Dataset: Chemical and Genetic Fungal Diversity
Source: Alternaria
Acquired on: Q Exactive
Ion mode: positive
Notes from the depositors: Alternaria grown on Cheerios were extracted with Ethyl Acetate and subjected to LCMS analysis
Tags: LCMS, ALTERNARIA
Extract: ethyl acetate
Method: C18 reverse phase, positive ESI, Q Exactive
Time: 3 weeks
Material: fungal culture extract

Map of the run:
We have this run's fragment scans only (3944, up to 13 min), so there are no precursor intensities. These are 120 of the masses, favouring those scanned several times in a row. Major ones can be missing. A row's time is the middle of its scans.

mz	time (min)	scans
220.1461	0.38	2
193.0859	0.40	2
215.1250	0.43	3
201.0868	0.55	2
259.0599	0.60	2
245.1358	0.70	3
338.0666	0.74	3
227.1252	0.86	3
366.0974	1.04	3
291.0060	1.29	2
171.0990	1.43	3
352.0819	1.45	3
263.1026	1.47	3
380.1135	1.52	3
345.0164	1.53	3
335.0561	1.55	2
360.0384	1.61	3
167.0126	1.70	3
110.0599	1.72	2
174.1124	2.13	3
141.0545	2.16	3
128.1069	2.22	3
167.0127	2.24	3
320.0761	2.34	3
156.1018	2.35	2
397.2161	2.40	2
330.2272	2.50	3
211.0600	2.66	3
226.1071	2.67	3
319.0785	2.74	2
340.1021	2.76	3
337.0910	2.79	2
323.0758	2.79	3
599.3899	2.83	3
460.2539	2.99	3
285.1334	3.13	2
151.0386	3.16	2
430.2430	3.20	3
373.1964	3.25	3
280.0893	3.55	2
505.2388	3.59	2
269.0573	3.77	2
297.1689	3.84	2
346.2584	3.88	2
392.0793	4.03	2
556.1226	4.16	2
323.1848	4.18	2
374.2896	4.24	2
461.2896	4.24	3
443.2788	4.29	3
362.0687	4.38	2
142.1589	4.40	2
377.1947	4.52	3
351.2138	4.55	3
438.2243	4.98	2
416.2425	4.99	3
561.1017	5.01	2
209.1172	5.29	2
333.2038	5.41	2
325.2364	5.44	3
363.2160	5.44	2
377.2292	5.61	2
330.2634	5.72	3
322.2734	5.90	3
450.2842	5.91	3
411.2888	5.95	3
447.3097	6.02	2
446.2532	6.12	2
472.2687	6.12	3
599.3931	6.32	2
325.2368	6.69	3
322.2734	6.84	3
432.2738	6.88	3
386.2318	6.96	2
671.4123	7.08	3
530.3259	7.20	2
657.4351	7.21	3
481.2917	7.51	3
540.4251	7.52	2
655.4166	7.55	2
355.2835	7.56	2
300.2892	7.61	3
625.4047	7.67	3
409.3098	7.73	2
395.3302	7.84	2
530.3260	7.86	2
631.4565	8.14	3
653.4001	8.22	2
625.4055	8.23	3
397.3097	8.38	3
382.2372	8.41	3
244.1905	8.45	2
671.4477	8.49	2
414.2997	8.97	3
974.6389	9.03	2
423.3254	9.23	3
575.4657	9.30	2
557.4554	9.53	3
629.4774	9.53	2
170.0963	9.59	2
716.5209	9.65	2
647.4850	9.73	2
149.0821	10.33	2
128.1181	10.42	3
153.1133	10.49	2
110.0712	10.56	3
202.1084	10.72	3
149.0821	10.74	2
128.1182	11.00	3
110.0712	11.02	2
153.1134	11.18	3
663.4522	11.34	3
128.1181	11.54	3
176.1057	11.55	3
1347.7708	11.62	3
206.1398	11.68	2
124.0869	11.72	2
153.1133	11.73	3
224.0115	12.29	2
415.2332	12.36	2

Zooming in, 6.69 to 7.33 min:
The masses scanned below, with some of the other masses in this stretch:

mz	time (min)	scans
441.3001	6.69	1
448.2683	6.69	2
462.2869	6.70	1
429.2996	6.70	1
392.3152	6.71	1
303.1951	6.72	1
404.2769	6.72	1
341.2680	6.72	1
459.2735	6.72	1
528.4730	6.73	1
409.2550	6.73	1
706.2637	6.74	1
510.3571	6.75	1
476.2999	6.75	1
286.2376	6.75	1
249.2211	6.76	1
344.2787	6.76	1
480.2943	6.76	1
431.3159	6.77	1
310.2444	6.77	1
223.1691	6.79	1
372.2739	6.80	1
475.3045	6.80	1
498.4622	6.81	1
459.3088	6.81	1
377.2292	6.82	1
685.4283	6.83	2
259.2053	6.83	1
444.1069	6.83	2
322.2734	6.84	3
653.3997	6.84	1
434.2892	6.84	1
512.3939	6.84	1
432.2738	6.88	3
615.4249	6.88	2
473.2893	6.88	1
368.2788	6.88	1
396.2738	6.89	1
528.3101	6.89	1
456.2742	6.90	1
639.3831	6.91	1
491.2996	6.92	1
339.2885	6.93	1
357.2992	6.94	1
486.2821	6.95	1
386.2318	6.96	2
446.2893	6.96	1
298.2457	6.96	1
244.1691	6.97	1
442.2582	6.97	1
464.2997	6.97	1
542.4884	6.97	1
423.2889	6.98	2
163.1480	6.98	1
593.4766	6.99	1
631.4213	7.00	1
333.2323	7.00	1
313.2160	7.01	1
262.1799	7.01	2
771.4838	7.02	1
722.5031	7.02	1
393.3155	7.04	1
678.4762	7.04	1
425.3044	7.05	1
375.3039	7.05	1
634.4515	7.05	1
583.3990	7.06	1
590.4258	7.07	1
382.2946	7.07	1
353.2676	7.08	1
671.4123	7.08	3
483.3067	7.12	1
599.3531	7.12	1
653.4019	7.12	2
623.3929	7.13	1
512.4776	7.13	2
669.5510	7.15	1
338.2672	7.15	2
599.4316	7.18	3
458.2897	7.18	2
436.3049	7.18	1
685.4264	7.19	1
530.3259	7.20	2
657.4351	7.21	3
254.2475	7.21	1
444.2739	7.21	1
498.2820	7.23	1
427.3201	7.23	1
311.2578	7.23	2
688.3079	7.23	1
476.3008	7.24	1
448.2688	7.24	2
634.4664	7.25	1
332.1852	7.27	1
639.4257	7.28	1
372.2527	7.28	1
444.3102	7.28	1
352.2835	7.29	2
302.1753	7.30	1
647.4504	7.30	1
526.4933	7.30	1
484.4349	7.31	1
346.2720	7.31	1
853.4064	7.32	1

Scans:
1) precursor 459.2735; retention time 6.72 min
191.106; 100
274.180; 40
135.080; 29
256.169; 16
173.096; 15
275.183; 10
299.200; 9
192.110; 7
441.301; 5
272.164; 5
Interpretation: [M+H]+ of C27H38O6; best candidate, uncertain: CCCCOCCOCC(O)COc1ccc(C(C)(C)c2ccc(OCC3CO3)cc2)cc1. (p = 0.66).
Assigned peaks:
299.200 = C20H27O2+ (C7H12O4 lost)
191.106 = C12H15O2+
173.096 = C12H13O+
135.080 = C9H11O+
Chance of each structure for C27H38O6 [M+H]+:
CCCCOCCOCC(O)COc1ccc(C(C)(C)c2ccc(OCC3CO3)cc2)cc1 66%
other 34%

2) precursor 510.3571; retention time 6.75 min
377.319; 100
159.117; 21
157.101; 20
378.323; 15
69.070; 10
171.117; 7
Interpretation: Tentative composition C32H48NO4+. (p = 0.88).
Assigned peaks:
377.319 = C28H41+ (C4H7NO4 lost)
171.117 = C13H15+
159.117 = C12H15+
157.101 = C12H13+
69.070 = C5H9+

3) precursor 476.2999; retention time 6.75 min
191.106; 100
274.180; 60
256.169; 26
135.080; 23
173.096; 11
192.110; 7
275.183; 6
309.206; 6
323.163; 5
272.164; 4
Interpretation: Comes out with scan 1, and the two masses fit one molecule, C27H38O6, as [M+H]+ there and [M+NH4]+ here. That would make the ion C27H42NO6+.
Assigned peaks:
309.206 = C18H29O4+ (C9H13NO2 lost)
274.180 = C17H24NO2+
272.164 = C17H22NO2+
256.169 = C17H22NO+
191.106 = C12H15O2+
173.096 = C12H13O+
135.080 = C9H11O+

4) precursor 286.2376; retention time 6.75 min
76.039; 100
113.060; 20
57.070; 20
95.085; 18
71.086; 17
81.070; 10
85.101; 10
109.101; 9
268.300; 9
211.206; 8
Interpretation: [M+H]+, C16H31NO3, CCCCCCCCCCCCCC(=O)NCC(=O)O, Gly-C14:0 [level 2] The spectrum does not place double bonds or branches.
Assigned peaks:
109.101 = C8H13+ (C8H19NO3 lost)
95.085 = C7H11+ (C9H21NO3 lost)
85.101 = C6H13+
81.070 = C6H9+
76.039 = C2H6NO2+
71.086 = C5H11+
57.070 = C4H9+

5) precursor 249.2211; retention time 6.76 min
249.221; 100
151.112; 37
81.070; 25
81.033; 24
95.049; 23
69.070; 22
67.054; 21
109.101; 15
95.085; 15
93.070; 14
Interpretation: Ion formula C17H29O+; adduct and structure open. (p = 1.00).
Assigned peaks:
249.221 = precursor
151.112 = C10H15O+ (C7H14 lost)
109.101 = C8H13+ (C9H16O lost)
95.085 = C7H11+ (C10H18O lost)
95.049 = C6H7O+ (C11H22 lost)
93.070 = C7H9+ (C10H20O lost)
81.070 = C6H9+ (C11H20O lost)
81.033 = C5H5O+ (C12H24 lost)
69.070 = C5H9+ (C12H20O lost)
67.054 = C5H7+ (C12H22O lost)

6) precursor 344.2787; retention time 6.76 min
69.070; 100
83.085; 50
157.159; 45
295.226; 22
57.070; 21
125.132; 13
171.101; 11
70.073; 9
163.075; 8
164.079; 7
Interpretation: Likely formula C19H34O4 ([M+NH4]+, ion C19H38NO4+). (p = 0.98).
Assigned peaks:
295.226 = C18H31O3+
171.101 = C9H15O3+ (C10H23NO lost)
163.075 = C10H11O2+
157.159 = C10H21O+ (C9H17NO3 lost)
125.132 = C9H17+
83.085 = C6H11+
69.070 = C5H9+
57.070 = C4H9+

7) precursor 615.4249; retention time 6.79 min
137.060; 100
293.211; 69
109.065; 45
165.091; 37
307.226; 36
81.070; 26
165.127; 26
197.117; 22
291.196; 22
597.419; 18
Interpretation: Ion formula C37H59O7+; adduct and structure open. (p = 0.93).
Assigned peaks:
307.226 = C19H31O3+
293.211 = C18H29O3+
291.196 = C18H27O3+
197.117 = C11H17O3+
165.127 = C11H17O+
165.091 = C10H13O2+
137.060 = C8H9O2+
109.065 = C7H9O+
81.070 = C6H9+

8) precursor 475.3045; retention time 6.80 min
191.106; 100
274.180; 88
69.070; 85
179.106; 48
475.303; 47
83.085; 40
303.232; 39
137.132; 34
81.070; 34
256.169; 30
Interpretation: Ion formula C28H43O6+; adduct and structure open. (p = 0.95).
Assigned peaks:
475.303 = precursor
303.232 = C20H31O2+ (C8H12O4 lost)
191.106 = C12H15O2+
179.106 = C11H15O2+
137.132 = C10H17+
83.085 = C6H11+
81.070 = C6H9+
69.070 = C5H9+

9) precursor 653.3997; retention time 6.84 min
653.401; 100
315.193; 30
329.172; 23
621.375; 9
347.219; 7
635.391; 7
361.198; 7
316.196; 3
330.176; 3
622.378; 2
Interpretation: Likely formula C37H58O8 ([M+Na]+, ion C37H58NaO8+). (p = 0.98).
Assigned peaks:
653.401 = precursor
635.391 = C37H56NaO7+ (H2O lost)
621.375 = C36H54NaO7+ (CH4O lost)
361.198 = C19H30NaO5+
347.219 = C19H32NaO4+
329.172 = C18H26NaO4+
315.193 = C18H28NaO3+

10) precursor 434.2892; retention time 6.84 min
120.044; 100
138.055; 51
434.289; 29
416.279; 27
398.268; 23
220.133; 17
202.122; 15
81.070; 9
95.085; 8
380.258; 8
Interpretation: Ion formula C25H40NO5+; adduct and structure open. (p = 0.99).
Assigned peaks:
434.289 = precursor
416.279 = C25H38NO4+ (H2O lost)
398.268 = C25H36NO3+ (2 H2O lost)
380.258 = C25H34NO2+ (3 H2O lost)
220.133 = C13H18NO2+
202.122 = C13H16NO+
138.055 = C7H8NO2+
120.044 = C7H6NO+
95.085 = C7H11+
81.070 = C6H9+

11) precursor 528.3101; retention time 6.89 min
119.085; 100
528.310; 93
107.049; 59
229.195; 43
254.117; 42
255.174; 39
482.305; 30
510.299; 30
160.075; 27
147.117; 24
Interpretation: Ion formula C34H42NO4+; adduct and structure open. (p = 0.99).
Assigned peaks:
528.310 = precursor
510.299 = C34H40NO3+ (H2O lost)
482.305 = C33H40NO2+ (CH2O2 lost)
255.174 = C18H23O+
254.117 = C16H16NO2+
229.195 = C17H25+
160.075 = C10H10NO+
147.117 = C11H15+
119.085 = C9H11+
107.049 = C7H7O+

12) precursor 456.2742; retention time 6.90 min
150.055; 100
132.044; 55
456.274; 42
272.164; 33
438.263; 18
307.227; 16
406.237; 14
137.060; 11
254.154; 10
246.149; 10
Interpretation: Ion formula C27H38NO5+; adduct and structure open. (p = 0.97).
Assigned peaks:
456.274 = precursor
438.263 = C27H36NO4+ (H2O lost)
406.237 = C26H32NO3+
307.227 = C19H31O3+ (C8H7NO2 lost)
272.164 = C17H22NO2+ (C10H16O3 lost)
254.154 = C17H20NO+
246.149 = C15H20NO2+
150.055 = C8H8NO2+
137.060 = C8H9O2+
132.044 = C8H6NO+

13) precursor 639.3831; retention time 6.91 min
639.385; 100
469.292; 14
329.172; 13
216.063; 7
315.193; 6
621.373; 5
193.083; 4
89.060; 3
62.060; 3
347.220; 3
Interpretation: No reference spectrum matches. Formula: undetermined. Mass differences fit H2O to 621.373. Fragments with one fitting formula: 89.060 C4H9O2+, 62.060 C2H8NO+. Possible markers: 89.060 (polyethylene glycol unit).

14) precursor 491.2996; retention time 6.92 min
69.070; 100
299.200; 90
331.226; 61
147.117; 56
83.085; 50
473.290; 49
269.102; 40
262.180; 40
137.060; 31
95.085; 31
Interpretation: Ion formula C28H43O7+; adduct and structure open. (p = 1.00).
Assigned peaks:
473.290 = C28H41O6+ (H2O lost)
331.226 = C21H31O3+ (C7H12O4 lost)
299.200 = C20H27O2+ (C8H16O5 lost)
269.102 = C13H17O6+
147.117 = C11H15+
137.060 = C8H9O2+
95.085 = C7H11+
83.085 = C6H11+
69.070 = C5H9+

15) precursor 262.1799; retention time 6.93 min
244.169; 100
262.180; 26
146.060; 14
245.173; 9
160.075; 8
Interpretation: Ion formula C16H24NO2+; adduct and structure open. (p = 1.00).
Assigned peaks:
262.180 = precursor
244.169 = C16H22NO+ (H2O lost)
160.075 = C10H10NO+ (C6H14O lost)
146.060 = C9H8NO+ (C7H16O lost)

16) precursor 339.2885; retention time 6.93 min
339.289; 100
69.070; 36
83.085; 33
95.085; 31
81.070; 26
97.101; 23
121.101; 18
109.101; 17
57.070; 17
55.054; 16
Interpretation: Ion formula C21H39O3+; adduct and structure open. (p = 1.00).
Assigned peaks:
339.289 = precursor
109.101 = C8H13+
97.101 = C7H13+
95.085 = C7H11+
83.085 = C6H11+
81.070 = C6H9+
69.070 = C5H9+
57.070 = C4H9+
55.054 = C4H7+

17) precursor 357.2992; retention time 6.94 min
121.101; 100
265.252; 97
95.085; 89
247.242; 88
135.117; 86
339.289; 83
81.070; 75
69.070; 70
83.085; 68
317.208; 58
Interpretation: Ion formula C21H41O4+; adduct and structure open. (p = 1.00).
Assigned peaks:
339.289 = C21H39O3+ (H2O lost)
265.252 = C18H33O+ (C3H8O3 lost)
247.242 = C18H31+
135.117 = C10H15+
95.085 = C7H11+
83.085 = C6H11+
81.070 = C6H9+
69.070 = C5H9+

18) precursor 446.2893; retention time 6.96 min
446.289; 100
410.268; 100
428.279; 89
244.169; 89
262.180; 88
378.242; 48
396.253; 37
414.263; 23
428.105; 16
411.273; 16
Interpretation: Ion formula C26H40NO5+; adduct and structure open. (p = 0.99).
Assigned peaks:
446.289 = precursor
428.279 = C26H38NO4+ (H2O lost)
414.263 = C25H36NO4+ (CH4O lost)
410.268 = C26H36NO3+ (2 H2O lost)
396.253 = C25H34NO3+
378.242 = C25H32NO2+
262.180 = C16H24NO2+ (C10H16O3 lost)
244.169 = C16H22NO+

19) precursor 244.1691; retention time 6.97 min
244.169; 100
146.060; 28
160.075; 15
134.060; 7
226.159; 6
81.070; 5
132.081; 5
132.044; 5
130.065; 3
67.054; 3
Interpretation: Ion formula C16H22NO+; adduct and structure open. (p = 0.99).
Assigned peaks:
244.169 = precursor
226.159 = C16H20N+ (H2O lost)
160.075 = C10H10NO+ (C6H12 lost)
146.060 = C9H8NO+ (C7H14 lost)
134.060 = C8H8NO+ (C8H14 lost)
132.081 = C9H10N+ (C7H12O lost)
132.044 = C8H6NO+ (C8H16 lost)
130.065 = C9H8N+ (C7H14O lost)
81.070 = C6H9+ (C10H13NO lost)
67.054 = C5H7+ (C11H15NO lost)

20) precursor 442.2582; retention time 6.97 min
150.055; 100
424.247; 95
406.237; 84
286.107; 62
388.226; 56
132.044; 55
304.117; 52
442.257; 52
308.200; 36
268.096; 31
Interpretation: Ion formula C26H36NO5+; adduct and structure open. (p = 0.98).
Assigned peaks:
442.257 = precursor
424.247 = C26H34NO4+ (H2O lost)
406.237 = C26H32NO3+ (2 H2O lost)
388.226 = C26H30NO2+ (3 H2O lost)
308.200 = C21H26NO+ (C5H10O4 lost)
304.117 = C16H18NO5+ (C10H18 lost)
286.107 = C16H16NO4+ (C10H20O lost)
268.096 = C16H14NO3+ (C10H22O2 lost)
150.055 = C8H8NO2+
132.044 = C8H6NO+

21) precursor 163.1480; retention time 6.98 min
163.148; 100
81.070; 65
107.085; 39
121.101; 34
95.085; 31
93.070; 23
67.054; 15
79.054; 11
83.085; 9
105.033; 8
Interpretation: Ion formula C12H19+; adduct and structure open. (p = 1.00).
Assigned peaks:
163.148 = precursor
107.085 = C8H11+ (C4H8 lost)
95.085 = C7H11+ (C5H8 lost)
93.070 = C7H9+ (C5H10 lost)
83.085 = C6H11+ (C6H8 lost)
81.070 = C6H9+ (C6H10 lost)
79.054 = C6H7+ (C6H12 lost)
67.054 = C5H7+ (C7H12 lost)

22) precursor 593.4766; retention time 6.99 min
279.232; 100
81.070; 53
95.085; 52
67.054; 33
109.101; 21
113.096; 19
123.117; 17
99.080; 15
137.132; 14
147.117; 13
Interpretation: Ion formula C36H65O6+; adduct and structure open. (p = 0.99).
Assigned peaks:
279.232 = C18H31O2+
147.117 = C11H15+
137.132 = C10H17+
123.117 = C9H15+
113.096 = C7H13O+
109.101 = C8H13+
99.080 = C6H11O+
95.085 = C7H11+
81.070 = C6H9+
67.054 = C5H7+

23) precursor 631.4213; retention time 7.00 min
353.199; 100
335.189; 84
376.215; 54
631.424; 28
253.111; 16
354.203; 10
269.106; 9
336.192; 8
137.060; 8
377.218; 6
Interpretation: Tentative composition C37H59O8+. This ion alone may not settle the call.

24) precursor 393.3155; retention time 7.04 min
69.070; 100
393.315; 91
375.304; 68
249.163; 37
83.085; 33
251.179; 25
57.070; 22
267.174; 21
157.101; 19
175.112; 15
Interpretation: Ion formula C28H41O+; adduct and structure open. (p = 0.97).
Assigned peaks:
393.315 = precursor
375.304 = C28H39+ (H2O lost)
267.174 = C19H23O+ (C9H18 lost)
251.179 = C19H23+ (C9H18O lost)
249.163 = C19H21+ (C9H20O lost)
175.112 = C12H15O+
157.101 = C12H13+
83.085 = C6H11+
69.070 = C5H9+
57.070 = C4H9+

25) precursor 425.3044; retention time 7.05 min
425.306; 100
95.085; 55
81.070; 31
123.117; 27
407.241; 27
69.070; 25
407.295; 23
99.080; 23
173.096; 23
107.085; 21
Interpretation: Ion formula C28H41O3+; adduct and structure open. (p = 1.00).
Assigned peaks:
425.306 = precursor
407.295 = C28H39O2+ (H2O lost)
173.096 = C12H13O+
123.117 = C9H15+
107.085 = C8H11+
99.080 = C6H11O+
95.085 = C7H11+
81.070 = C6H9+
69.070 = C5H9+

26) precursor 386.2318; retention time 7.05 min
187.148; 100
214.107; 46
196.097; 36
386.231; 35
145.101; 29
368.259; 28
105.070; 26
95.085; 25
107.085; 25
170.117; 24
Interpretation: Likely formula C23H31NO4 ([M+H]+, ion C23H32NO4+). (p = 0.97).
Assigned peaks:
386.231 = precursor
214.107 = C10H16NO4+ (C13H16 lost)
196.097 = C10H14NO3+ (C13H18O lost)
187.148 = C14H19+ (C9H13NO4 lost)
170.117 = C9H16NO2+
145.101 = C11H13+
107.085 = C8H11+
105.070 = C8H9+
95.085 = C7H11+

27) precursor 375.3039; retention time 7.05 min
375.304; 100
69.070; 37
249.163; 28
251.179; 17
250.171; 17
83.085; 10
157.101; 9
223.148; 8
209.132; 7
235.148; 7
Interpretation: Ion formula C28H39+; adduct and structure open. (p = 1.00).
Assigned peaks:
375.304 = precursor
251.179 = C19H23+ (C9H16 lost)
250.171 = C19H22+•
249.163 = C19H21+ (C9H18 lost)
235.148 = C18H19+ (C10H20 lost)
223.148 = C17H19+ (C11H20 lost)
209.132 = C16H17+ (C12H22 lost)
157.101 = C12H13+
83.085 = C6H11+
69.070 = C5H9+

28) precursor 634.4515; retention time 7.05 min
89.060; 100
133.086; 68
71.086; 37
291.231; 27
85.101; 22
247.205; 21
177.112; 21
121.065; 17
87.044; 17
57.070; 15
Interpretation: Neutral formula C33H60O10 ([M+NH4]+); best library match Nonoxynol-9, SMILES CCCCCCCCCc1ccc(OCCOCCOCCOCCOCCOCCOCCOCCOCCO)cc1.
Assigned peaks:
291.231 = C19H31O2+ (piece *CCOCCOc1ccc(CCCCCCCCC)cc1)
247.205 = C17H27O+ (piece *CCOc1ccc(CCCCCCCCC)cc1)
177.112 = C8H17O4+ (piece *CCOCCOCCOCCO)
133.086 = C6H13O3+ (piece *CCOCCOCCO)
121.065 = C8H9O+
89.060 = C4H9O2+ (piece *CCOCCO)
87.044 = C4H7O2+
85.101 = C6H13+ (piece *CCCCCC)
71.086 = C5H11+ (piece *CCCCC)
57.070 = C4H9+ (piece *CCCC)

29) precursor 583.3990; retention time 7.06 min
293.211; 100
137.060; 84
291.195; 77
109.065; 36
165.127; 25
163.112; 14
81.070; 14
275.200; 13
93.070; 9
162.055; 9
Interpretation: Ion formula C36H55O6+; adduct and structure open. (p = 0.93).
Assigned peaks:
293.211 = C18H29O3+
291.195 = C18H27O3+
275.200 = C18H27O2+
165.127 = C11H17O+
163.112 = C11H15O+
137.060 = C8H9O2+
109.065 = C7H9O+
93.070 = C7H9+
81.070 = C6H9+

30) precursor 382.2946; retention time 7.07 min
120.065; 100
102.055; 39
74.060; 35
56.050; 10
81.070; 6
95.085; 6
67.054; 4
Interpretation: Ion formula C22H40NO4+; adduct and structure open. (p = 1.00).
Assigned peaks:
120.065 = C4H10NO3+
102.055 = C4H8NO2+
95.085 = C7H11+
81.070 = C6H9+
74.060 = C3H8NO+
67.054 = C5H7+
56.050 = C3H6N+

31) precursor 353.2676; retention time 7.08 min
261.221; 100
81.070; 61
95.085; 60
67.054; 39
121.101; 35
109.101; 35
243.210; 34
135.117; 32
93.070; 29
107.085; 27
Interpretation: Lipid MG 18:3 (C21H36O4, [M+H]+); chains and positions are not fixed. (p = 0.93).
Assigned peaks:
261.221 = C18H29O+ (C3H8O3 lost)
243.210 = C18H27+
135.117 = C10H15+
109.101 = C8H13+
107.085 = C8H11+
95.085 = C7H11+
93.070 = C7H9+
81.070 = C6H9+
67.054 = C5H7+

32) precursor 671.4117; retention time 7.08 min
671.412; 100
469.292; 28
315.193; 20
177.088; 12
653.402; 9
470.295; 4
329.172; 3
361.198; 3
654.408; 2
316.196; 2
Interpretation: Likely formula C37H60O9 ([M+Na]+, ion C37H60NaO9+). (p = 0.95).
Assigned peaks:
671.412 = precursor
653.402 = C37H58NaO8+ (H2O lost)
469.292 = C27H42NaO5+
361.198 = C19H30NaO5+
329.172 = C18H26NaO4+
315.193 = C18H28NaO3+
177.088 = C9H14NaO2+

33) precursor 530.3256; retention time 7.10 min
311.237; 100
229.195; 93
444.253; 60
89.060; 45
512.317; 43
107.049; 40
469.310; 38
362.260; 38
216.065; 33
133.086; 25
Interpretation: Likely formula C34H43NO4 ([M+H]+, ion C34H44NO4+). (p = 0.95).
Assigned peaks:
512.317 = C34H42NO3+ (H2O lost)
469.310 = C33H41O2+ (CH3NO2 lost)
444.253 = C29H34NO3+ (C5H10O lost)
362.260 = C26H34O+•
311.237 = C22H31O+
229.195 = C17H25+
216.065 = C12H10NO3+
107.049 = C7H7O+

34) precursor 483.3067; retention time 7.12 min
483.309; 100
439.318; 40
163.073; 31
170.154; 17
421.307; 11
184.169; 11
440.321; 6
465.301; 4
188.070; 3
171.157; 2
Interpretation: Likely formula C28H44O5 ([M+Na]+, ion C28H44NaO5+). (p = 0.94).
Assigned peaks:
483.309 = precursor
439.318 = C27H44NaO3+ (CO2 lost)
421.307 = C27H42NaO2+ (CH2O3 lost)
163.073 = C8H12NaO2+

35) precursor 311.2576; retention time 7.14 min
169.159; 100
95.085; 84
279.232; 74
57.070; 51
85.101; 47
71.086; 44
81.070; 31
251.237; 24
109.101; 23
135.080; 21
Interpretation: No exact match. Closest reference: 8-hydroxy-8-(3-octyloxiran-2-yl)octanoic acid, CCCCCCCCC1OC1C(O)CCCCCCC(=O)O ([M+H-H2O]+ 297.2424), shifted by +14.0157 (+CH2). Ion formula C19H35O3+. The link is tentative.
Assigned peaks:
279.232 = C18H31O2+ (CH4O lost)
251.237 = C17H31O+ (C2H4O2 lost)
169.159 = C11H21O+ (C8H14O2 lost)
109.101 = C8H13+
95.085 = C7H11+
85.101 = C6H13+
81.070 = C6H9+
71.086 = C5H11+
57.070 = C4H9+

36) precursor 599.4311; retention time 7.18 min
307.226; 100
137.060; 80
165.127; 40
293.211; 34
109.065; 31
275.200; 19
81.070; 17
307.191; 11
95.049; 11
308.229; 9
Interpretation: Tentative composition C37H59O6+. This ion alone may not settle the call. (p = 0.80).
Assigned peaks:
307.226 = C19H31O3+
307.191 = C18H27O4+
293.211 = C18H29O3+
275.200 = C18H27O2+
165.127 = C11H17O+
137.060 = C8H9O2+
109.065 = C7H9O+
95.049 = C6H7O+
81.070 = C6H9+

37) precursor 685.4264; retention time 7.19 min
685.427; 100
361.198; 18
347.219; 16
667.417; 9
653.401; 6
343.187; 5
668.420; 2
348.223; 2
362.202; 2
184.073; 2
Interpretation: Likely formula C38H62O9 ([M+Na]+, ion C38H62NaO9+). (p = 0.95).
Assigned peaks:
685.427 = precursor
667.417 = C38H60NaO8+ (H2O lost)
653.401 = C37H58NaO8+ (CH4O lost)
361.198 = C19H30NaO5+
347.219 = C19H32NaO4+
343.187 = C19H28NaO4+

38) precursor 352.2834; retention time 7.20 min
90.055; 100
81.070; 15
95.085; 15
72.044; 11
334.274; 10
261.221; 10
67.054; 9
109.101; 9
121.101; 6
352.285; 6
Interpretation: [M+H]+ of FA 18:2 amide of alanine, C21H37NO3; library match, given at the level the spectrum supports.
Assigned peaks:
352.285 = precursor
109.101 = C8H13+
95.085 = C7H11+
90.055 = C3H8NO2+
81.070 = C6H9+
67.054 = C5H7+

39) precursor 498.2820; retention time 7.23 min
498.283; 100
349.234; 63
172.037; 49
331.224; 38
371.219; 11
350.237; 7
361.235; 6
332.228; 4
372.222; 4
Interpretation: Tentative composition C27H41NNaO6+. (p = 0.86).
Assigned peaks:
498.283 = precursor
371.219 = C21H32NaO4+ (C6H9NO2 lost)
361.235 = C20H34NaO4+ (C7H7NO2 lost)
349.234 = C19H34NaO4+ (C8H7NO2 lost)
331.224 = C19H32NaO3+ (C8H9NO3 lost)
172.037 = C8H7NNaO2+

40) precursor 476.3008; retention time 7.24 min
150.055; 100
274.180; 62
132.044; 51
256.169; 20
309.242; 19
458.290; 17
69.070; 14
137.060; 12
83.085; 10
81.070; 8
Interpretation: Tentative composition C27H42NO6+. (p = 0.88).
Assigned peaks:
458.290 = C27H40NO5+ (H2O lost)
309.242 = C19H33O3+ (C8H9NO3 lost)
274.180 = C17H24NO2+
256.169 = C17H22NO+
150.055 = C8H8NO2+
137.060 = C8H9O2+
132.044 = C8H6NO+
83.085 = C6H11+
81.070 = C6H9+
69.070 = C5H9+

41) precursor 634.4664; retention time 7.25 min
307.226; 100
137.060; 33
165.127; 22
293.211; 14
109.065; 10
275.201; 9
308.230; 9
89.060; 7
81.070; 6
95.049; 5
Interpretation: Tentative composition C37H64NO7+. (p = 0.63).
Assigned peaks:
307.226 = C19H31O3+
293.211 = C18H29O3+
275.201 = C18H27O2+
165.127 = C11H17O+
137.060 = C8H9O2+
109.065 = C7H9O+
95.049 = C6H7O+
81.070 = C6H9+

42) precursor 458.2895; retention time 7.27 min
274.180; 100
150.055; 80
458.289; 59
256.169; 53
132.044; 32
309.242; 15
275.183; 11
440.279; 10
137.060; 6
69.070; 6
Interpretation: Tentative composition C27H40NO5+. (p = 0.63).
Assigned peaks:
458.289 = precursor
440.279 = C27H38NO4+ (H2O lost)
309.242 = C19H33O3+ (C8H7NO2 lost)
274.180 = C17H24NO2+ (C10H16O3 lost)
256.169 = C17H22NO+
150.055 = C8H8NO2+
137.060 = C8H9O2+
132.044 = C8H6NO+
69.070 = C5H9+

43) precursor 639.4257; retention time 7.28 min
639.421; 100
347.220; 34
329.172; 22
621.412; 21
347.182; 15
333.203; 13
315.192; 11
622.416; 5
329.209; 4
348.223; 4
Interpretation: Likely formula C37H60O7 ([M+Na]+, ion C37H60NaO7+). (p = 0.76).
Assigned peaks:
639.421 = precursor
621.412 = C37H58NaO6+ (H2O lost)
347.220 = C19H32NaO4+
347.182 = C18H28NaO5+
333.203 = C18H30NaO4+
329.209 = C19H30NaO3+
329.172 = C18H26NaO4+
315.192 = C18H28NaO3+

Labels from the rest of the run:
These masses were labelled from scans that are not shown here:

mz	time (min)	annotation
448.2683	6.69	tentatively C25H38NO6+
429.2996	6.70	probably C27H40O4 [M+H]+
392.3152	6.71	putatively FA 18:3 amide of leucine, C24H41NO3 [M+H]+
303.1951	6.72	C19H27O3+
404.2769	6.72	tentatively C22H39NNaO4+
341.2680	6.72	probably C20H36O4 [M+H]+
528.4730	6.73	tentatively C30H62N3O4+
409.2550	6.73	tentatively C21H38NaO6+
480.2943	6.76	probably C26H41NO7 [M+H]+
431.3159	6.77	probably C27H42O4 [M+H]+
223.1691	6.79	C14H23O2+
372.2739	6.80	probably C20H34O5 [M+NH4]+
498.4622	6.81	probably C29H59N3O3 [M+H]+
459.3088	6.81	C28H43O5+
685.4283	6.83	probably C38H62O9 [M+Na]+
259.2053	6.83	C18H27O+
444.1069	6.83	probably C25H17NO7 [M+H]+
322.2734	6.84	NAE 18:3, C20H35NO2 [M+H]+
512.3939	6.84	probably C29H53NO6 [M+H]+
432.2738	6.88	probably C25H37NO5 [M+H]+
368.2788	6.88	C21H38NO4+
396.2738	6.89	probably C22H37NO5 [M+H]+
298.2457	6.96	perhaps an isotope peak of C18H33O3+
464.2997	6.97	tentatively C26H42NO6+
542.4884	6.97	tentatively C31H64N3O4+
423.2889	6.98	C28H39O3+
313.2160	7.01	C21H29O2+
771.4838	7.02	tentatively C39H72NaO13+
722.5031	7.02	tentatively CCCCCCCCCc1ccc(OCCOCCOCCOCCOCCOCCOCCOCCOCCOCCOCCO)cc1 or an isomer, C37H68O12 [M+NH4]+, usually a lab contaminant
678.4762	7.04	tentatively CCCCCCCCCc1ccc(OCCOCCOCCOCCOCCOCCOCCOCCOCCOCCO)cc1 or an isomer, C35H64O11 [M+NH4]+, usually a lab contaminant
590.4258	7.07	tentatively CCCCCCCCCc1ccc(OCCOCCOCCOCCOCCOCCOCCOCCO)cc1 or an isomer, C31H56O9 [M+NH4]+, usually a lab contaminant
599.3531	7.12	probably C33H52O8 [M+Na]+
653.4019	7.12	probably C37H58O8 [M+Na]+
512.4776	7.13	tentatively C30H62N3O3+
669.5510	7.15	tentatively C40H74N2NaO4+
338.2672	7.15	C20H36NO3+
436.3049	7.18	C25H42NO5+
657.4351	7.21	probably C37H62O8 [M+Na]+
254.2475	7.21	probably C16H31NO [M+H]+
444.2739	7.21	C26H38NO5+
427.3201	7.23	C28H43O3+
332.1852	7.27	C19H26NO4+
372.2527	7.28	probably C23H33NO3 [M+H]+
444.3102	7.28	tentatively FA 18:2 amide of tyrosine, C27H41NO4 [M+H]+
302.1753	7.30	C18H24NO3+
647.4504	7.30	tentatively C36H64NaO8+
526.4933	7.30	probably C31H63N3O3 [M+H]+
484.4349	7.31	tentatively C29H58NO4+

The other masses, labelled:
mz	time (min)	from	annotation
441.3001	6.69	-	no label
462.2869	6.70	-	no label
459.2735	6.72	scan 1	tentatively CCCCOCCOCC(O)COc1ccc(C(C)(C)c2ccc(OCC3CO3)cc2)cc1, C27H38O6 [M+H]+, usually a lab contaminant
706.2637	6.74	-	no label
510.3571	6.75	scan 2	tentatively C32H48NO4+
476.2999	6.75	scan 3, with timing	probably [M+NH4]+ of the molecule that gives 459.2735 (C27H38O6), usually a lab contaminant
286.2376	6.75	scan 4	putatively Gly-C14:0 or an isomer, C16H31NO3 [M+H]+
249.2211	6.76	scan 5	C17H29O+
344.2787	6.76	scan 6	probably C19H34O4 [M+NH4]+
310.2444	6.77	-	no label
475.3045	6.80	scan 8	C28H43O6+
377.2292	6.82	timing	probably [M+Na]+ of the molecule that gives 372.2739 (C20H34O5)
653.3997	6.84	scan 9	probably C37H58O8 [M+Na]+
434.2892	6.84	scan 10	C25H40NO5+
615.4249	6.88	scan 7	C37H59O7+
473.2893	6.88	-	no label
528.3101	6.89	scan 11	C34H42NO4+
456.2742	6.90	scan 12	C27H38NO5+
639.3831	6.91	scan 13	no label
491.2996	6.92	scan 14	C28H43O7+
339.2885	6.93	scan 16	C21H39O3+
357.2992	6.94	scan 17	C21H41O4+
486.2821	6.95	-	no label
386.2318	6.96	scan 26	probably C23H31NO4 [M+H]+
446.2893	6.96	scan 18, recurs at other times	C26H40NO5+ (perhaps background, or a peak's tail)
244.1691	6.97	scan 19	C16H22NO+
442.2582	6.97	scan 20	C26H36NO5+
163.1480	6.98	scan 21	C12H19+
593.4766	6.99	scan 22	C36H65O6+
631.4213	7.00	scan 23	tentatively C37H59O8+
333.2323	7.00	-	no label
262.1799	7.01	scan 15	C16H24NO2+
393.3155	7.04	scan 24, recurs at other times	C28H41O+ (perhaps background, or a peak's tail)
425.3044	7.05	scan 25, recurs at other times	C28H41O3+ (perhaps background, or a peak's tail)
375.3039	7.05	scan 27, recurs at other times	C28H39+ (perhaps background, or a peak's tail)
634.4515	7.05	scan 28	putatively Nonoxynol-9, C33H60O10 [M+NH4]+, usually a lab contaminant
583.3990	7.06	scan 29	C36H55O6+
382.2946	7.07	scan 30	C22H40NO4+
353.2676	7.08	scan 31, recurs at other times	MG 18:3, C21H36O4 [M+H]+ (perhaps background, or a peak's tail)
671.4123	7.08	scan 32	probably C37H60O9 [M+Na]+
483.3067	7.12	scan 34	probably C28H44O5 [M+Na]+
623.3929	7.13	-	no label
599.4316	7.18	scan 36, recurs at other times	tentatively C37H59O6+ (perhaps background, or a peak's tail)
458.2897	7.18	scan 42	tentatively C27H40NO5+
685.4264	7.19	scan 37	probably C38H62O9 [M+Na]+
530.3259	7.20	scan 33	probably C34H43NO4 [M+H]+
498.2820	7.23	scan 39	tentatively C27H41NNaO6+
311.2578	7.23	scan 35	C19H35O3+
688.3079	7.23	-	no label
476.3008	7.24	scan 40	tentatively C27H42NO6+
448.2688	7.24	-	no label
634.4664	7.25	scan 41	tentatively C37H64NO7+
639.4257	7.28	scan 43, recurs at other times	probably C37H60O7 [M+Na]+ (perhaps background, or a peak's tail)
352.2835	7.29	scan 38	putatively FA 18:2 amide of alanine, C21H37NO3 [M+H]+
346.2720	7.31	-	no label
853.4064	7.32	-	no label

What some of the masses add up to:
- At 6.72 min, 2 masses probably come from one molecule, tentatively CCCCOCCOCC(O)COc1ccc(C(C)(C)c2ccc(OCC3CO3)cc2)cc1 (C27H38O6), usually a lab contaminant: 459.2735 [M+H]+ and 476.2999 [M+NH4]+.
- At 6.80 min, 2 masses probably come from one molecule, C20H34O5: 372.2739 [M+NH4]+ and 377.2292 [M+Na]+.